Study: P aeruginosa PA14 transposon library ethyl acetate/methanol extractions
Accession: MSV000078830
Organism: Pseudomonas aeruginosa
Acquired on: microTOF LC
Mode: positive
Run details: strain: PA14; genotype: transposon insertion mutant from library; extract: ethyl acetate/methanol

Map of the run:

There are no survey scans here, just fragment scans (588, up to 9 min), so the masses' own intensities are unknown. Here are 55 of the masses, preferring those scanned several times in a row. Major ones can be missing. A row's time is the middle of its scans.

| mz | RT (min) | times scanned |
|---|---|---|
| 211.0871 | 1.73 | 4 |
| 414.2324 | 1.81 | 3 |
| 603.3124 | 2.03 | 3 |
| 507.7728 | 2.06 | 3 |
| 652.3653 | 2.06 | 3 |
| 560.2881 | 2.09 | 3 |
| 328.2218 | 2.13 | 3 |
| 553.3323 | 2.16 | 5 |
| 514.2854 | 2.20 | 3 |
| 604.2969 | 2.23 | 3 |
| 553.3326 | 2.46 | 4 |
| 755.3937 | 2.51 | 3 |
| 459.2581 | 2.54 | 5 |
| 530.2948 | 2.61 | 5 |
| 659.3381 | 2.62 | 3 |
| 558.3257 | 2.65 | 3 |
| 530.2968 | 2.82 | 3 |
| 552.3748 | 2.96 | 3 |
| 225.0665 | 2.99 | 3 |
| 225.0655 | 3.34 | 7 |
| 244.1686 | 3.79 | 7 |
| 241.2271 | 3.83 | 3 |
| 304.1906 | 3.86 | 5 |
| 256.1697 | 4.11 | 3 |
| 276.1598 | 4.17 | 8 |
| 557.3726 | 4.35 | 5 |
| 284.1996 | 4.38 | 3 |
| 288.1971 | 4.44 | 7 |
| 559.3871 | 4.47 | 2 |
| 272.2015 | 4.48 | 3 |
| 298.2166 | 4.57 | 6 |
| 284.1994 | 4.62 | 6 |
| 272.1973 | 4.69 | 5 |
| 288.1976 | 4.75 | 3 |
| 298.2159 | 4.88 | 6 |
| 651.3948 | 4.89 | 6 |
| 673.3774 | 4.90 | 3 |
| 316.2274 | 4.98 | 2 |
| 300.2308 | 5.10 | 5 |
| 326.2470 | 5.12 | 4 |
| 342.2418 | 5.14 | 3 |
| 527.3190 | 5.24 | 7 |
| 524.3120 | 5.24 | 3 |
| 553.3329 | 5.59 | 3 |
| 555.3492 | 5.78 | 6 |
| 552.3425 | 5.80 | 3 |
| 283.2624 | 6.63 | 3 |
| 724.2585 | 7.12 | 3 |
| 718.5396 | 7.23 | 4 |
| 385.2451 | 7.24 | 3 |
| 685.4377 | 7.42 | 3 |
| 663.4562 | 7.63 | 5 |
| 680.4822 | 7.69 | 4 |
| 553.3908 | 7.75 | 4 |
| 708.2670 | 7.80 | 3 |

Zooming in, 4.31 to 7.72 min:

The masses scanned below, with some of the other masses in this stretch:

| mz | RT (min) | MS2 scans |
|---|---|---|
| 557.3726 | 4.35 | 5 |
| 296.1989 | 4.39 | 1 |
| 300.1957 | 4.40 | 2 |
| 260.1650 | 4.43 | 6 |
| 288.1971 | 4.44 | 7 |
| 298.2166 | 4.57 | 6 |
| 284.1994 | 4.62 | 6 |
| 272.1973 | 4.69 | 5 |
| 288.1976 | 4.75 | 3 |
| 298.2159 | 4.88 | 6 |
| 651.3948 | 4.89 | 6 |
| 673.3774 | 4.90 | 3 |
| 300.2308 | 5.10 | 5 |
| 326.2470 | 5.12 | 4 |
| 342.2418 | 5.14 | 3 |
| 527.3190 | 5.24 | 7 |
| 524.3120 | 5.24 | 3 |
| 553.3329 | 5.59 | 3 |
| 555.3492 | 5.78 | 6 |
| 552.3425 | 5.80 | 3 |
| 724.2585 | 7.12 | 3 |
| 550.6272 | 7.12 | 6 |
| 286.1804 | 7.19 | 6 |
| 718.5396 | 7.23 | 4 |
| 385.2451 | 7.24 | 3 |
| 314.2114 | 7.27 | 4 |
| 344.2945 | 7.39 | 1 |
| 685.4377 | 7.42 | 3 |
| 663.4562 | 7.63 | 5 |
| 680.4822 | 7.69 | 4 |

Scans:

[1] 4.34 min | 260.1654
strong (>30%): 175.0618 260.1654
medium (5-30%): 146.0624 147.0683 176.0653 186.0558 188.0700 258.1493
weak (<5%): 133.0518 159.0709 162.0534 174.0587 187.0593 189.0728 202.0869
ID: Ion C16H22NO2+, likely [M+H]+ of C16H21NO2; structure open. Confidence 0.77.
Chance of each structure for C16H21NO2 [M+H]+: 2-heptyl-3-hydroxy-4(1H)-Quinolone, CCCCCCCc1nc2ccccc2c(O)c1O, p=38%; other, p=62%
Assigned peaks: 260.1654 C16H22NO2+ precursor; 202.0869 C12H12NO2+; 188.0700 C11H10NO2+; 162.0534 C9H8NO2+

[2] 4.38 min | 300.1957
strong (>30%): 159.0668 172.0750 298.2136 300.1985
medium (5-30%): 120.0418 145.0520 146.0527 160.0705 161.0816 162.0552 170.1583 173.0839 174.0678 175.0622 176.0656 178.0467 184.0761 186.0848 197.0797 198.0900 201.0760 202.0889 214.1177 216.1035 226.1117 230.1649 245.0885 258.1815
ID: Ion C19H26NO2+, likely [M+H]+ of C19H25NO2; structure open. Confidence 0.93. Likely class: Quinolines and derivatives.
Chance of each structure for C19H25NO2 [M+H]+: 1-hydroxy-3-methyl-2-[(E)-non-2-enyl]quinolin-4-one, CCCCCCC=CCc1c(C)c(=O)c2ccccc2n1O, p=13%; CCCCCCCCC=Cc1cc(=O)c2ccccc2n1O (in silico), p=10%; other, p=77%
Assigned peaks: 300.1985 C19H26NO2+ precursor; 216.1035 C13H14NO2+; 198.0900 C13H12NO+; 184.0761 C12H10NO+; 172.0750 C11H10NO+; 162.0552 C9H8NO2+

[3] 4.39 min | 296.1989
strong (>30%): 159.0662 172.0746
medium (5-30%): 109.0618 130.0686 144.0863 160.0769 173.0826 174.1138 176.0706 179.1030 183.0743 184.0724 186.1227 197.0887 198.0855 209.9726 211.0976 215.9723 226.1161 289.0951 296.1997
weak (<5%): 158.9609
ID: Tentative composition C20H26NO+. This scan alone may not settle the call. Confidence 0.80.
Assigned peaks: 296.1997 C20H26NO+ precursor; 172.0746 C11H10NO+; 160.0769 C10H10NO+

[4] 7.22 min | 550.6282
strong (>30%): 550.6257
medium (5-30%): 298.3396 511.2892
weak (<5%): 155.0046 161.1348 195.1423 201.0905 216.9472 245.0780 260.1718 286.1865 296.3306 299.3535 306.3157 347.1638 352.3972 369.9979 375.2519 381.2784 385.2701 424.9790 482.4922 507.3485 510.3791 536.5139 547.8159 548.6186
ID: Tentative composition C38H80N+.

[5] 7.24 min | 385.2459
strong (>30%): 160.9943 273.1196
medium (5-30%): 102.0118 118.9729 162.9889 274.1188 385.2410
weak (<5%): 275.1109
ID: Ion C19H37N4S2+, likely [M+H]+ of C19H36N4S2; structure open. Confidence 0.83.
Chance of each structure for C19H36N4S2 [M+H]+: 4,6-bis(octylsulfanyl)-1,3,5-triazin-2-amine, CCCCCCCCSc1nc(N)nc(SCCCCCCCC)n1, p=23%; 6-(dioctylamino)-1H-1,3,5-triazine-2,4-dithione, CCCCCCCCN(CCCCCCCC)c1nc(=S)[nH]c(=S)[nH]1, p=9%; CCCCC(CC)CSc1nc(N)nc(SCC(CC)CCCC)n1 (in silico), p=7%; 6-[bis(2-ethylhexyl)amino]-1H-1,3,5-triazine-2,4-dithione, CCCCC(CC)CN(CC(CC)CCCC)c1nc(=S)[nH]c(=S)[nH]1, p=3%; other, p=58%
Assigned peaks: 385.2410 C19H37N4S2+ precursor; 273.1196 C11H21N4S2+; 118.9729 C2H3N2S2+

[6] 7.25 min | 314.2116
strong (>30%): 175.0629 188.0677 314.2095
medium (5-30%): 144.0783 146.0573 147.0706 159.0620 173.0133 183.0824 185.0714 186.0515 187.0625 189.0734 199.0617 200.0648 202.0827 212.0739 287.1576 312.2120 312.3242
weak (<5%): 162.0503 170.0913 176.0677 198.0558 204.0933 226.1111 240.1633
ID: Tentative composition C20H28NO2+. This scan alone may not settle the call.

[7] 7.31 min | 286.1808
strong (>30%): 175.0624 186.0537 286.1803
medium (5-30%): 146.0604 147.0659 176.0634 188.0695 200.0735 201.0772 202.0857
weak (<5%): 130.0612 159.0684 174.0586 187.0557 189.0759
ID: Probably not a sample metabolite as such: calcium adduct ion, CaC15H29NNa+. Confidence 0.79.

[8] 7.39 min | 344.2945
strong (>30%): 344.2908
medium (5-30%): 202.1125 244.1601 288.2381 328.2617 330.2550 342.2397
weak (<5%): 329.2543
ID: Tentative composition C23H38NO+. This scan alone may not settle the call.

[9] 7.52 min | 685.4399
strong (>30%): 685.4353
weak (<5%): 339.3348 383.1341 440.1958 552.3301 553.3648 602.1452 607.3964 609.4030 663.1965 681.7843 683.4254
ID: Ion formula C42H63NaO4P+; adduct and structure open. This ion alone may not settle the call.

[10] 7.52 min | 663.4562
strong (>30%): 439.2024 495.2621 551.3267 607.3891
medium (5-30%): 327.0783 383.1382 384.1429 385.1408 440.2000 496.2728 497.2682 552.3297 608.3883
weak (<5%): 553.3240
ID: Likely Tris(2,4-di-tert-butylphenyl)phosphate, CC(C)(C)c1ccc(OP(=O)(Oc2ccc(C(C)(C)C)cc2C(C)(C)C)Oc2ccc(C(C)(C)C)cc2C(C)(C)C)c(C(C)(C)C)c1 (C42H63O4P, [M+H]+). Confidence 0.83.
Chance of each structure for C42H63O4P [M+H]+: Tris(2,4-di-tert-butylphenyl)phosphate, CC(C)(C)c1ccc(OP(=O)(Oc2ccc(C(C)(C)C)cc2C(C)(C)C)Oc2ccc(C(C)(C)C)cc2C(C)(C)C)c(C(C)(C)C)c1, p=83%; other, p=17%
Assigned peaks: 607.3891 C38H56O4P+; 551.3267 C34H48O4P+; 495.2621 C30H40O4P+; 439.2024 C26H32O4P+; 383.1382 C22H24O4P+

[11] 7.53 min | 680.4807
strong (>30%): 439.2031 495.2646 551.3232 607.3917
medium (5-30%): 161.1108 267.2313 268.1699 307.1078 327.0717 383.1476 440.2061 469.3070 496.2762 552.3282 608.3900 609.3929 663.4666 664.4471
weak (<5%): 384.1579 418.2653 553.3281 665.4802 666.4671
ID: Comes out with scan 10, and the two masses fit one molecule, C42H63O4P, as [M+H]+ there and [M+NH4]+ here. Likely Tris(2,4-di-tert-butylphenyl)phosphate, CC(C)(C)c1ccc(OP(=O)(Oc2ccc(C(C)(C)C)cc2C(C)(C)C)Oc2ccc(C(C)(C)C)cc2C(C)(C)C)c(C(C)(C)C)c1 (C42H63O4P, [M+NH4]+). Confidence 0.83.
Chance of each structure for C42H63O4P [M+NH4]+: Tris(2,4-di-tert-butylphenyl)phosphate, CC(C)(C)c1ccc(OP(=O)(Oc2ccc(C(C)(C)C)cc2C(C)(C)C)Oc2ccc(C(C)(C)C)cc2C(C)(C)C)c(C(C)(C)C)c1, p=83%; other, p=17%
Assigned peaks: 666.4671 C41H65NO4P+; 664.4471 C41H63NO4P+; 608.3900 C37H55NO4P+; 607.3917 C38H56O4P+; 551.3232 C34H48O4P+; 495.2646 C30H40O4P+; 439.2031 C26H32O4P+; 307.1078 C16H20O4P+

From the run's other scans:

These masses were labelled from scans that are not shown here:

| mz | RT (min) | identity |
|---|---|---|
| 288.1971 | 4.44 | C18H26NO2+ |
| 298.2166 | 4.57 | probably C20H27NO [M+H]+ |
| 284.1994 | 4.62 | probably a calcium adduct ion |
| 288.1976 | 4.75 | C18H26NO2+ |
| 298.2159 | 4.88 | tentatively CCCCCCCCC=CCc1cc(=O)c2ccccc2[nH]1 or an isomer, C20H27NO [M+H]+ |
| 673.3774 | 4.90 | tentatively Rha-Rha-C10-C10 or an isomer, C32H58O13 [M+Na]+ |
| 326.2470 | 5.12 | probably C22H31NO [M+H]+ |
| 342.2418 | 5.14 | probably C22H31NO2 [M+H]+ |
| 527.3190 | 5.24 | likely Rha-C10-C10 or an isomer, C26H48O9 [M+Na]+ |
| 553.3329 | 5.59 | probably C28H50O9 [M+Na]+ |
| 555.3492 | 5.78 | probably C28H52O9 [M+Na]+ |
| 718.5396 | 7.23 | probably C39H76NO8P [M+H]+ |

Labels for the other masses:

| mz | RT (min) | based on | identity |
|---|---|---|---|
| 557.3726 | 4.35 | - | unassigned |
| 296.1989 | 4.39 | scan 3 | tentatively C20H26NO+ |
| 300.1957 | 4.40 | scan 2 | probably C19H25NO2 [M+H]+ |
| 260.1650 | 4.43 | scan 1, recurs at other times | probably C16H21NO2 [M+H]+ (perhaps background, or a peak's tail) |
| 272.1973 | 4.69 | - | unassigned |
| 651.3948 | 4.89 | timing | probably [M+H]+ of the molecule that gives 673.3774 (tentatively Rha-Rha-C10-C10 or an isomer) |
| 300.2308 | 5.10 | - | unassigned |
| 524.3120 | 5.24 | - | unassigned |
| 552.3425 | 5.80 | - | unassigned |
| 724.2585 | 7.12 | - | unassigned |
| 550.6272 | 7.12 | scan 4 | tentatively C38H80N+ |
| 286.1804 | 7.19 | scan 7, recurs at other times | probably a calcium adduct ion (perhaps background, or a peak's tail) |
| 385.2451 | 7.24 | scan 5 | probably C19H36N4S2 [M+H]+ |
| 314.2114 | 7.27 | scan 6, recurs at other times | tentatively C20H28NO2+ (perhaps background, or a peak's tail) |
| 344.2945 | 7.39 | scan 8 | tentatively C23H38NO+ |
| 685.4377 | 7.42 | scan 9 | probably C42H63NaO4P+ |
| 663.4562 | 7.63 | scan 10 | likely Tris(2,4-di-tert-butylphenyl)phosphate, C42H63O4P [M+H]+, usually a lab contaminant |
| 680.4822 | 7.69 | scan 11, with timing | probably [M+NH4]+ of the molecule that gives 663.4562 (likely Tris(2,4-di-tert-butylphenyl)phosphate), usually a lab contaminant |

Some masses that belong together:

- At 4.90 min, 2 masses probably come from one molecule, tentatively Rha-Rha-C10-C10 or an isomer (C32H58O13): 673.3774 [M+Na]+ and 651.3948 [M+H]+.
- At 7.63 min, 2 masses probably come from one molecule, likely Tris(2,4-di-tert-butylphenyl)phosphate (C42H63O4P), usually a lab contaminant: 663.4562 [M+H]+ and 680.4822 [M+NH4]+.